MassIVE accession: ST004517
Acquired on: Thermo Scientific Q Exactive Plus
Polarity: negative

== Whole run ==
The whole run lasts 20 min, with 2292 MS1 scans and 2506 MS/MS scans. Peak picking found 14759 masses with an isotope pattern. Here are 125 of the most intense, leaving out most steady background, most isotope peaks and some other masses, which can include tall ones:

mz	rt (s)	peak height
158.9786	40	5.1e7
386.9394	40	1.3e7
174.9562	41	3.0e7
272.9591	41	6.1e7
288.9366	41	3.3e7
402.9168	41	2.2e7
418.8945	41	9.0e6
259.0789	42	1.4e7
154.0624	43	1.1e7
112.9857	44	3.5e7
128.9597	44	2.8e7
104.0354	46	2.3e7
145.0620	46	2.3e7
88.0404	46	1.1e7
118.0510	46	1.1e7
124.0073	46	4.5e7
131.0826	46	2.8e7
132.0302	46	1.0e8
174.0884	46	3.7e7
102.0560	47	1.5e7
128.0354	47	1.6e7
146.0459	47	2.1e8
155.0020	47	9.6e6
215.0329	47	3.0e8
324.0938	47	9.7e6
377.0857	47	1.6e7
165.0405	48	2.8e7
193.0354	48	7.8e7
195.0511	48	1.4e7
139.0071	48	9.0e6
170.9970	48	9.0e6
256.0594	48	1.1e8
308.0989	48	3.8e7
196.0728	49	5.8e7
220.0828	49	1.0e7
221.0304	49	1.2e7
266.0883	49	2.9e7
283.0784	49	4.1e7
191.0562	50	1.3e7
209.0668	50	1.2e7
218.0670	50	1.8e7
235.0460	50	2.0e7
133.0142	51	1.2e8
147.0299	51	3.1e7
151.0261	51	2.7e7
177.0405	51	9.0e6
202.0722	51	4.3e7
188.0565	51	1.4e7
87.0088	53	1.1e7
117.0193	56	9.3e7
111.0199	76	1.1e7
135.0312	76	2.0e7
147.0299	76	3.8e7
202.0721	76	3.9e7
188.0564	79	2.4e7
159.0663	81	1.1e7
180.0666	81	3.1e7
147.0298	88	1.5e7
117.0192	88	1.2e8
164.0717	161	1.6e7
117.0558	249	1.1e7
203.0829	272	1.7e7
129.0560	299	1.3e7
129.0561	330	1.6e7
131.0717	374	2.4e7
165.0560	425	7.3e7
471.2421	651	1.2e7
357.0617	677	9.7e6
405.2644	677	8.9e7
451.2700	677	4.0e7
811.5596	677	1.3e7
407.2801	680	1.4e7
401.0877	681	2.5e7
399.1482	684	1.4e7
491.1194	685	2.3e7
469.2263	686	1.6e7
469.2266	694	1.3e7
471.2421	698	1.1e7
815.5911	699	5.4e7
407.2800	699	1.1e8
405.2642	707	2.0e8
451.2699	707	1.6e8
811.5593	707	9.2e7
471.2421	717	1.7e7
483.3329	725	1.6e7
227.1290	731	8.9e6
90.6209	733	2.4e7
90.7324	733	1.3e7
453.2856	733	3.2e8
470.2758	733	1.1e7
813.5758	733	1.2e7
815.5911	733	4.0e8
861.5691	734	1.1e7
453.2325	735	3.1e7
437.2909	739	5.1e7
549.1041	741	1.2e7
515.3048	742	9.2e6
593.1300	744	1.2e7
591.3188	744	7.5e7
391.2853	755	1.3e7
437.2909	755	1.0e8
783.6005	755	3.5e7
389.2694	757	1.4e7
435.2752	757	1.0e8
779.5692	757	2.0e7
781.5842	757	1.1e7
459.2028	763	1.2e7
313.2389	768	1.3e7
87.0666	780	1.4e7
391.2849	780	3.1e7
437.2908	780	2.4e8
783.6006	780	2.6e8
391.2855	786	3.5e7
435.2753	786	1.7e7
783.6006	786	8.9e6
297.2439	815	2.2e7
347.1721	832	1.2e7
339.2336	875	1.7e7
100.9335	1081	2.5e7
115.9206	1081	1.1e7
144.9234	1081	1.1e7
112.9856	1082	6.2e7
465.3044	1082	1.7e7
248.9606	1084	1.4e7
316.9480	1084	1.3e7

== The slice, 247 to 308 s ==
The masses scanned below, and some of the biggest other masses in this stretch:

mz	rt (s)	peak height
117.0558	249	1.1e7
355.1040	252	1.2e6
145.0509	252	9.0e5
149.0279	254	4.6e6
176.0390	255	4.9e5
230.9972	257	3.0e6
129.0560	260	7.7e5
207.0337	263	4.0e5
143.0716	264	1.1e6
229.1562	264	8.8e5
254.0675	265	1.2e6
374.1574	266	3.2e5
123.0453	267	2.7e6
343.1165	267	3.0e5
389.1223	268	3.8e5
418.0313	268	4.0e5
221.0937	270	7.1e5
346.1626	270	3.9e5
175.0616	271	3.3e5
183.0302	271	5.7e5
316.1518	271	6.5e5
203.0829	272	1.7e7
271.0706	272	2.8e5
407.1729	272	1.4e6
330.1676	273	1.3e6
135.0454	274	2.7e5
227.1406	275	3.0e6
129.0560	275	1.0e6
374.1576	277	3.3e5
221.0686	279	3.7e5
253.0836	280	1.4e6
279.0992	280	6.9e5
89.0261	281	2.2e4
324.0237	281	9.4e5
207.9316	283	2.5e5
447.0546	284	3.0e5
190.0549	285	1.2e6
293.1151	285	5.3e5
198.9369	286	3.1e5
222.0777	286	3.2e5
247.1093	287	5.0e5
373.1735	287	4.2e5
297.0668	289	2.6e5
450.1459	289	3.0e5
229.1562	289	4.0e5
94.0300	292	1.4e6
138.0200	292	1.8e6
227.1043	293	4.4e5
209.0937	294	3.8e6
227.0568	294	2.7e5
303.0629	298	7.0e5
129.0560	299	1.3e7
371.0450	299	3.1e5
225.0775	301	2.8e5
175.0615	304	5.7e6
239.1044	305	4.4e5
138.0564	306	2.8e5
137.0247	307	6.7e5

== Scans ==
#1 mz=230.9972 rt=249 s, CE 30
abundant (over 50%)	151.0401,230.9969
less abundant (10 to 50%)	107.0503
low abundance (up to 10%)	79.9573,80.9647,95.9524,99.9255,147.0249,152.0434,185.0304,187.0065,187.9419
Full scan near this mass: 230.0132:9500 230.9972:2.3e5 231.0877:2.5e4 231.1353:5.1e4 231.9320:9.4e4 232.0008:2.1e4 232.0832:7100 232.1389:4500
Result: Ion C8H7O6S-, likely [M-H]- of C8H8O6S; structure open.
Ranked candidates for C8H8O6S [M-H]-: 2-[4-(sulfooxy)phenyl]acetic acid, O=C(O)Cc1ccc(OS(=O)(=O)O)cc1: 0.30; 3-Hydroxyphenylaceitic acid sulfate, O=C(O)Cc1cccc(OS(=O)(=O)O)c1: 0.04; none of these: 0.66
Assigned peaks: 107.0503 = C7H7O- (loss of CO5S); 151.0401 = C8H7O3- (loss of SO3); 187.0065 = C7H7O4S- (loss of CO2); 230.9969 = precursor

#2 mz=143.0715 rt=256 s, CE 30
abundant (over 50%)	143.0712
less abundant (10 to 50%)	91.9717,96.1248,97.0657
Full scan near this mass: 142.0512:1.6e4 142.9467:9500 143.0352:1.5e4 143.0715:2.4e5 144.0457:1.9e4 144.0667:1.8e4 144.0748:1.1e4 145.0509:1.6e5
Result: Composition C7H11O3-; not identified further.
Assigned peaks: 97.0657 = C6H9O- (loss of CH2O2); 143.0712 = precursor

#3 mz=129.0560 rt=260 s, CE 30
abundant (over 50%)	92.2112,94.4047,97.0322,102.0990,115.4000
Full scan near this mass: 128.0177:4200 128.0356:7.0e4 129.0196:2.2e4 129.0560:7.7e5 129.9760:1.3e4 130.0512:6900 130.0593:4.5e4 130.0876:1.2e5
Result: Composition C6H9O3-; not identified further. This scan alone may not settle the call. Much of the strong signal is not assigned to this ion.

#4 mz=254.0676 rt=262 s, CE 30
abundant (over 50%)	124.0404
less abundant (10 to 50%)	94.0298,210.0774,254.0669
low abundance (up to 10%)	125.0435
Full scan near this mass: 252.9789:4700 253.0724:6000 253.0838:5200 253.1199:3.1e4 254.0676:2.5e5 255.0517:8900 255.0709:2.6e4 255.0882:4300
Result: Composition C11H12NO6-; not identified further.
Assigned peaks: 94.0298 = C5H4NO- (loss of C6H8O5); 124.0404 = C6H6NO2- (loss of C5H6O4); 210.0774 = C10H12NO4- (loss of CO2); 254.0669 = precursor

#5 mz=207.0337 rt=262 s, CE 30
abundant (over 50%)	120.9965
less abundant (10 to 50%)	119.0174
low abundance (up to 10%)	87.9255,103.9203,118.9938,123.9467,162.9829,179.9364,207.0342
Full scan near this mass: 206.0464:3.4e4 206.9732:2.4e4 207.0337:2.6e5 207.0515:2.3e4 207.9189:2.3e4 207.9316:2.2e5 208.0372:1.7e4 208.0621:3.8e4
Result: Ion C7H11O5S-, likely [M-H]- of C7H12O5S; structure open.
Ranked candidates for C7H12O5S [M-H]-: CC(CC(=O)O)SCC(O)C(=O)O (in silico): 0.04; CC(CSCC(O)C(=O)O)C(=O)O (in silico): 0.04; O=C(O)CCCSCC(O)C(=O)O (in silico): 0.04; none of these: 0.88
Assigned peaks: 119.0174 = C4H7O2S- (loss of C3H4O3); 120.9965 = C3H5O3S- (loss of C4H6O2); 207.0342 = precursor

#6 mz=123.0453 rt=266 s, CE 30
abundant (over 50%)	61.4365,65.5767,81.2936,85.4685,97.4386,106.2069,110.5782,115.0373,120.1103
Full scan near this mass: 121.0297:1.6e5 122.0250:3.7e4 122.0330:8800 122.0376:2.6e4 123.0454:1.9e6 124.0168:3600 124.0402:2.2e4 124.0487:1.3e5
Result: Composition C7H7O2-; not identified further. This scan alone may not settle the call. Much of the strong signal is not assigned to this ion.

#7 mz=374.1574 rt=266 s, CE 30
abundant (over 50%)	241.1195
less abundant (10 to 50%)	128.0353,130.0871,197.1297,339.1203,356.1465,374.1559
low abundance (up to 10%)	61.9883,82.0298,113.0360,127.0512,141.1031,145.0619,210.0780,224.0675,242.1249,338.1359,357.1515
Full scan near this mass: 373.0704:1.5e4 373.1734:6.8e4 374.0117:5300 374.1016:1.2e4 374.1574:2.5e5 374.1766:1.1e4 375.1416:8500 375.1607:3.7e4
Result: Ion C15H24N3O8-, likely [M-H]- of C15H25N3O8; structure open. Likely class: Polypeptides.
Assigned peaks: 82.0298 = C4H4NO-; 128.0353 = C5H6NO3-; 130.0871 = C6H12NO2-; 145.0619 = C5H9N2O3-; 197.1297 = C10H17N2O2- (loss of C5H7NO6); 210.0780 = C10H12NO4- (loss of C5H12N2O4); 224.0675 = C9H10N3O4- (loss of C6H14O4); 241.1195 = C11H17N2O4- (loss of C4H7NO4); 338.1359 = C15H20N3O6- (loss of 2 H2O); 339.1203 = C15H19N2O7- (loss of H2O + NH3); 356.1465 = C15H22N3O7- (loss of H2O); 374.1559 = precursor

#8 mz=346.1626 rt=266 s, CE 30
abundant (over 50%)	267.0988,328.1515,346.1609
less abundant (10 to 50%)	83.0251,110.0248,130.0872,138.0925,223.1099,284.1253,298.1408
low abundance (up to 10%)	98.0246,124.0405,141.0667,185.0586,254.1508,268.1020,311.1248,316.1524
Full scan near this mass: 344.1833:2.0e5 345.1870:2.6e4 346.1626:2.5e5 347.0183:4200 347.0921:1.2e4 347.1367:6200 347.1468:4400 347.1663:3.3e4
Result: Ion C14H24N3O7-, likely [M-H]- of C14H25N3O7; structure open. Likely class: Polypeptides.
Assigned peaks: 83.0251 = C3H3N2O-; 98.0246 = C4H4NO2-; 110.0248 = C5H4NO2-; 124.0405 = C6H6NO2-; 130.0872 = C6H12NO2-; 138.0925 = C8H12NO-; 141.0667 = C6H9N2O2-; 223.1099 = C11H15N2O3- (loss of C3H9NO4); 254.1508 = C12H20N3O3- (loss of C2H4O4); 267.0988 = C12H15N2O5-; 284.1253 = C12H18N3O5- (loss of C2H6O2); 298.1408 = C13H20N3O5- (loss of CH4O2); 311.1248 = C14H19N2O6- (loss of H2O + NH3); 316.1524 = C13H22N3O6- (loss of CH2O); 328.1515 = C14H22N3O6- (loss of H2O); 346.1609 = precursor

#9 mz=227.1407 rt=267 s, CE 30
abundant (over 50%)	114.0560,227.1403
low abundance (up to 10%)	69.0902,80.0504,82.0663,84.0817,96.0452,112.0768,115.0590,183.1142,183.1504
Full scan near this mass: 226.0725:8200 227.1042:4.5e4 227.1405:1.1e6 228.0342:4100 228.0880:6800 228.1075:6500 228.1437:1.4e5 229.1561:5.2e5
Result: Composition C11H19N2O3-; not identified further. Likely class: Carboxylic acids and derivatives.
Assigned peaks: 82.0663 = C5H8N- (loss of C6H11NO3); 96.0452 = C5H6NO- (loss of C6H13NO2); 112.0768 = C6H10NO- (loss of C5H9NO2); 114.0560 = C5H8NO2- (loss of C6H11NO); 183.1142 = C9H15N2O2- (loss of C2H4O); 183.1504 = C10H19N2O- (loss of CO2); 227.1403 = precursor

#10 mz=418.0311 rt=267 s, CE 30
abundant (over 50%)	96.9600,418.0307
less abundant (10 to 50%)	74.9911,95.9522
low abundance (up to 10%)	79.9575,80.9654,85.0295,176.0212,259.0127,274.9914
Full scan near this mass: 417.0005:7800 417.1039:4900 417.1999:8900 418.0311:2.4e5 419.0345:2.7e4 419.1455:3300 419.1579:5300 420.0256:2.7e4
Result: [M-H]- of C12H21NO9S3, probably CSC=CCCC(=NOS(=O)(=O)O)SC1OC(CO)C(O)C(O)C1O. Likely class: Organooxygen compounds.
Ranked candidates for C12H21NO9S3 [M-H]-: CSC=CCCC(=NOS(=O)(=O)O)SC1OC(CO)C(O)C(O)C1O: 0.80; none of these: 0.20
Assigned peaks: 74.9911 = C2H3OS-; 96.9600 = HO4S- hydrogen sulfate; 176.0212 = C6H10NOS2-; 418.0307 = precursor

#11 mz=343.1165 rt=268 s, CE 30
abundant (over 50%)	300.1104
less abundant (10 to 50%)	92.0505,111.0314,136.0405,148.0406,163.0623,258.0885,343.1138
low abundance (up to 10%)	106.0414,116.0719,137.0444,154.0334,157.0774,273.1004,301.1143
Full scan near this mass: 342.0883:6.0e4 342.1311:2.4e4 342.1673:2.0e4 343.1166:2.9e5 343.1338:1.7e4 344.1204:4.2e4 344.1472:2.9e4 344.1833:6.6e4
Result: [M-H]- of C15H16N6O4; best candidate, uncertain: Nc1nc2c(c(=O)[nH]1)N(C=O)C(CNc1ccc(C(=O)O)cc1)CN2.
Ranked candidates for C15H16N6O4 [M-H]-: Nc1nc2c(c(=O)[nH]1)N(C=O)C(CNc1ccc(C(=O)O)cc1)CN2: 0.53; Nc1nc2c(c(=O)[nH]1)NC(CN(C=O)c1ccc(C(=O)O)cc1)CN2: 0.04; none of these: 0.43
Assigned peaks: 92.0505 = C6H6N-; 106.0414 = C5H4N3-; 136.0405 = C7H6NO2-; 148.0406 = C8H6NO2- (loss of C7H9N5O2); 157.0774 = C10H9N2- (loss of C5H6N4O4); 163.0623 = C7H7N4O- (loss of C8H8N2O3); 258.0885 = C13H12N3O3- (loss of C2H3N3O); 300.1104 = C14H14N5O3- (loss of HNCO); 343.1138 = precursor

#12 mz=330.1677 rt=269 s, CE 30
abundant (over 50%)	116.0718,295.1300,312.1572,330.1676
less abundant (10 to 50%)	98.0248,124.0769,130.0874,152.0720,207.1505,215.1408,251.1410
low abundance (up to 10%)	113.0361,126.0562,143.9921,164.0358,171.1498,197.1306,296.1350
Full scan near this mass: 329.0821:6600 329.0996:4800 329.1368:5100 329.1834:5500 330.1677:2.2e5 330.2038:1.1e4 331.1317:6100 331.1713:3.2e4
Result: Tentatively Asp-Val-Val, CC(C)C(NC(=O)C(NC(=O)C(N)CC(=O)O)C(C)C)C(=O)O or a related isomer (C14H25N3O6, [M-H]-). Likely class: Polypeptides.
Assigned peaks: 98.0248 = C4H4NO2-; 113.0361 = C4H5N2O2-; 116.0718 = C5H10NO2-; 124.0769 = C7H10NO-; 126.0562 = C6H8NO2-; 130.0874 = C6H12NO2-; 152.0720 = C8H10NO2- (loss of C6H14N2O4); 164.0358 = C8H6NO3-; 171.1498 = C9H19N2O- (loss of C5H5NO5); 207.1505 = C12H19N2O- (loss of C2H5NO5); 215.1408 = C10H19N2O3- (loss of C4H5NO3); 251.1410 = C13H19N2O3- (loss of CH5NO3); 295.1300 = C14H19N2O5- (loss of H2O + NH3); 312.1572 = C14H22N3O5- (loss of H2O); 330.1676 = precursor

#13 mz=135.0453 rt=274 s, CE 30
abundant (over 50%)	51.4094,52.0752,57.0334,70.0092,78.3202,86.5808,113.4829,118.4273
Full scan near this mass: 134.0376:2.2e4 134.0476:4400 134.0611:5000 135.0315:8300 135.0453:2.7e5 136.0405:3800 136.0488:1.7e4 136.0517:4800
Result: Composition C8H7O2-; not identified further. This scan alone may not settle the call. Much of the strong signal is not assigned to this ion.

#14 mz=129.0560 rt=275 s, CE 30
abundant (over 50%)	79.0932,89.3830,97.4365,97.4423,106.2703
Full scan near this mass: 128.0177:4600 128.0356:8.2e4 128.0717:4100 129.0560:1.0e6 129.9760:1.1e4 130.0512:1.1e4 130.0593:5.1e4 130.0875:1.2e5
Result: Composition C6H9O3-; not identified further. This scan alone may not settle the call. Much of the strong signal is not assigned to this ion.

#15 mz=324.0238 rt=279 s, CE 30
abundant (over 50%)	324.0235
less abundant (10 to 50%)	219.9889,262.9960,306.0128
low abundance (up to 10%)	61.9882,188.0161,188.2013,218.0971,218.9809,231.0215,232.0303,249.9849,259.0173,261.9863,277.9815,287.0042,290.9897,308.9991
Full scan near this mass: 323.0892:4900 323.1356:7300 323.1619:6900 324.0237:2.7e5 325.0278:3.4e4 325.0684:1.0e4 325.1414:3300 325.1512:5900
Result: Tentative composition C11H10N5O3S2-.
Assigned peaks: 231.0215 = C9H5N5OS-•; 232.0303 = C9H6N5OS- (loss of C2H4O2S); 306.0128 = C11H8N5O2S2- (loss of H2O); 324.0235 = precursor

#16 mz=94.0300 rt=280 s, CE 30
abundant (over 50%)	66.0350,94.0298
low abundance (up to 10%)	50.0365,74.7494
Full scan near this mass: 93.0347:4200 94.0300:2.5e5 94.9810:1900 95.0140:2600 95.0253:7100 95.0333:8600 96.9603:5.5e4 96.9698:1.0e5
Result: Composition C5H4NO-; not identified further. May be an in-source fragment.
Assigned peaks: 66.0350 = C4H4N- (loss of CO); 94.0298 = precursor

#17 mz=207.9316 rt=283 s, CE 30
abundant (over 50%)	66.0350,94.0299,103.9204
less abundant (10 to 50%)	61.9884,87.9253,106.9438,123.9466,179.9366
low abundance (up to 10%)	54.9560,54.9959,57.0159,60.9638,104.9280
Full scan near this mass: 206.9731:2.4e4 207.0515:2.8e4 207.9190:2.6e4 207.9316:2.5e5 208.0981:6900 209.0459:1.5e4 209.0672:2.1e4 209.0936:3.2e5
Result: Reads as inorganic or metal-containing ion.

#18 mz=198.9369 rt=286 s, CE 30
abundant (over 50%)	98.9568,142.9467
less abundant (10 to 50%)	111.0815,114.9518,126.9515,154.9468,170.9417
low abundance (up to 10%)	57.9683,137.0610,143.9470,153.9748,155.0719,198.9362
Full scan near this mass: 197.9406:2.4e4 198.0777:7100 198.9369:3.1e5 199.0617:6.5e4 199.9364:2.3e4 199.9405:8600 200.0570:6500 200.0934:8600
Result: Reads as inorganic or metal-containing ion.

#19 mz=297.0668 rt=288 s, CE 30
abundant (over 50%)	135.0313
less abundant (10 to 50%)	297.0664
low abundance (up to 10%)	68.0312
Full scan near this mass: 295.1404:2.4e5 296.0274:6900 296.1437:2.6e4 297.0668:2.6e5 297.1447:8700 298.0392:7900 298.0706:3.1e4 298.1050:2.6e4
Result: Likely 5'-Methylthioinosine, CSCC1OC(n2cnc3c(=O)[nH]cnc32)C(O)C1O or a close isomer (C11H14N4O4S, [M-H]-).
Assigned peaks: 135.0313 = C5H3N4O- (loss of C6H10O3S); 297.0664 = precursor

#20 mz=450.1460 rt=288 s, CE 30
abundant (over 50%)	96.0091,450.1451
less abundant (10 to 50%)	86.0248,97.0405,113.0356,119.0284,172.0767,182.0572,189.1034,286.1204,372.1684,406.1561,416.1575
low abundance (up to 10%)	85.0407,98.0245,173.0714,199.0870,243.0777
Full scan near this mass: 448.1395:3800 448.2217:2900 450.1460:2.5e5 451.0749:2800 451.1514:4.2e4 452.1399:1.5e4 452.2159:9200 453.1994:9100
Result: Precursor loses H2S to 416.1575, CO2 to 406.1561.

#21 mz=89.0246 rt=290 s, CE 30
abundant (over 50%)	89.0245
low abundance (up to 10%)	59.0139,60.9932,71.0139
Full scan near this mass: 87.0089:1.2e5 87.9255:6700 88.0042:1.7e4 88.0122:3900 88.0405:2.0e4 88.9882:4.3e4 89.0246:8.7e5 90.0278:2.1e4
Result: Ion C3H5O3-, likely [M-H]- of C3H6O3; structure open.
Ranked candidates for C3H6O3 [M-H]-: 3-hydroxypropionic acid, O=C(O)CCO: 0.24; Dihydroxyacetone, O=C(CO)CO: 0.14; oxetane-2,2-diol, OC1(O)CCO1: 0.03; none of these: 0.59
Assigned peaks: 59.0139 = C2H3O2- (loss of CH2O); 60.9932 = CHO3- (loss of C2H4); 71.0139 = C3H3O2- (loss of H2O); 89.0245 = precursor

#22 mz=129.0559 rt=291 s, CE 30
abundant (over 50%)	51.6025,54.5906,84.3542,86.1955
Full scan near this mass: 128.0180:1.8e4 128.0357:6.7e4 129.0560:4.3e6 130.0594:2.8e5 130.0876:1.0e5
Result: Composition C6H9O3-; not identified further. This scan alone may not settle the call. Much of the strong signal is not assigned to this ion.

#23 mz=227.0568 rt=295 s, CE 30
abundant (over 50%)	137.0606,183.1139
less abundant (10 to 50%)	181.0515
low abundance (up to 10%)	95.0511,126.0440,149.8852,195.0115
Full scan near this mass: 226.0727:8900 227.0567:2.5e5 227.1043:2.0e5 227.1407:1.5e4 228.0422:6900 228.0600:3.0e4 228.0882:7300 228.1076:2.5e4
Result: Composition C10H11O6-; not identified further.

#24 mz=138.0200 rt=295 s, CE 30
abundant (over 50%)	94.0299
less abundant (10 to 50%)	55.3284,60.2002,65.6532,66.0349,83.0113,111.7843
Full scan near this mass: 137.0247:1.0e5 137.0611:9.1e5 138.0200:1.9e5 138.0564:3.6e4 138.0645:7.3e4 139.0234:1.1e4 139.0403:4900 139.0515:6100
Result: Ion C6H4NO3-, likely [M-H]- of C6H5NO3; structure open. Much of the strong signal is not assigned to this ion.

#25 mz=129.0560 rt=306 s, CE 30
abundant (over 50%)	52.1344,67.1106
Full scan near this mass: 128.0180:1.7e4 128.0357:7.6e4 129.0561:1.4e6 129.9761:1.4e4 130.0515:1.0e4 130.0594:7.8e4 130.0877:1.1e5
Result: Tentative composition C6H9O3-. This scan alone may not settle the call. Much of the strong signal is not assigned to this ion.

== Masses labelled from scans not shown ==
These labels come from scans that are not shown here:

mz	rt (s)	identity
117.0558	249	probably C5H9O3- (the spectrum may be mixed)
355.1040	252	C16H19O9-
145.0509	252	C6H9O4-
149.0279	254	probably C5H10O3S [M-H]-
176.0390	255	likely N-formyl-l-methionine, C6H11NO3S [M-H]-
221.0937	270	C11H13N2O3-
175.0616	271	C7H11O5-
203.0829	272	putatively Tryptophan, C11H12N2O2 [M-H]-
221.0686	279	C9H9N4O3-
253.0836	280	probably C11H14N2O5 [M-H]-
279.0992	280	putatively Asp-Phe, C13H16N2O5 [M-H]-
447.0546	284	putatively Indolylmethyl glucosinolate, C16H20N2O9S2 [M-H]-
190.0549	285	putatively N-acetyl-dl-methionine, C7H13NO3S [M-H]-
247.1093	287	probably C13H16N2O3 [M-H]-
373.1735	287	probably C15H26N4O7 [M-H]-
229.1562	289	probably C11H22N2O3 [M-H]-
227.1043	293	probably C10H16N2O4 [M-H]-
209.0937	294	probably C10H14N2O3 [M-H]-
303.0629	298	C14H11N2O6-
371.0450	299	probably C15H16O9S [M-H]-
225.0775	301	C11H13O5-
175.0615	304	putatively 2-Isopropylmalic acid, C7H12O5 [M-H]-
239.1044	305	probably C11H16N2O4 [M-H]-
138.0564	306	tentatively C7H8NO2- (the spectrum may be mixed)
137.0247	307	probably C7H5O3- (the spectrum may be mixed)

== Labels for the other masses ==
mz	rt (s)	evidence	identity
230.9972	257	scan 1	probably C8H8O6S [M-H]-
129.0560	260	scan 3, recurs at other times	probably C6H9O3- (the spectrum may be mixed) (perhaps background, or a peak's tail)
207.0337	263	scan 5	probably C7H12O5S [M-H]-
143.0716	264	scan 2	C7H11O3-
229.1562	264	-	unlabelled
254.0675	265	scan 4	C11H12NO6-
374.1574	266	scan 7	probably C15H25N3O8 [M-H]-
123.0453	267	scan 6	probably C7H7O2- (the spectrum may be mixed)
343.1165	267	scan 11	tentatively Nc1nc2c(c(=O)[nH]1)N(C=O)C(CNc1ccc(C(=O)O)cc1)CN2, C15H16N6O4 [M-H]-
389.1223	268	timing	probably [M+HCOO]- of the molecule that gives 343.1165 (C15H16N6O4)
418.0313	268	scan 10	likely CSC=CCCC(=NOS(=O)(=O)O)SC1OC(CO)C(O)C(O)C1O, C12H21NO9S3 [M-H]-
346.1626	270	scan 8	probably C14H25N3O7 [M-H]-
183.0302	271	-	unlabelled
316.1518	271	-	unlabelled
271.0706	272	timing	probably [M-H+HCOONa]- of the molecule that gives 203.0829 (putatively Tryptophan)
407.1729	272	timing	probably [2M-H]- of the molecule that gives 203.0829 (putatively Tryptophan)
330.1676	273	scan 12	tentatively Asp-Val-Val or an isomer, C14H25N3O6 [M-H]-
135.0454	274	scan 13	probably C8H7O2- (the spectrum may be mixed)
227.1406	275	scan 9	C11H19N2O3-
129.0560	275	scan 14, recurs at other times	probably C6H9O3- (the spectrum may be mixed) (perhaps background, or a peak's tail)
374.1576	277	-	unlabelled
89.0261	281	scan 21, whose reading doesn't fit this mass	unlabelled
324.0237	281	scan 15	tentatively C11H10N5O3S2-
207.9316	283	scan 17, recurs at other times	probably an inorganic or metal-containing ion (perhaps background, or a peak's tail)
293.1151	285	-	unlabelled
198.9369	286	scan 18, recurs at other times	probably an inorganic or metal-containing ion (perhaps background, or a peak's tail)
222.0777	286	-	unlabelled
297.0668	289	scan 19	likely 5'-Methylthioinosine or an isomer, C11H14N4O4S [M-H]-
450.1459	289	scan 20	unlabelled
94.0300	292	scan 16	probably C5H4NO-
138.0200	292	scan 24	probably C6H5NO3 [M-H]- (the spectrum may be mixed)
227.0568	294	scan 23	probably C10H11O6-
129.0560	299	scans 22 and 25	probably C6H9O3- (the spectrum may be mixed)

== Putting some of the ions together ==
- At 267 s, 2 masses probably come from one molecule, tentatively Nc1nc2c(c(=O)[nH]1)N(C=O)C(CNc1ccc(C(=O)O)cc1)CN2 (C15H16N6O4): 343.1165 [M-H]- and 389.1223 [M+HCOO]-.
- At 272 s, 3 masses probably come from one molecule, putatively Tryptophan (C11H12N2O2): 203.0829 [M-H]-, 271.0706 [M-H+HCOONa]- and 407.1729 [2M-H]-.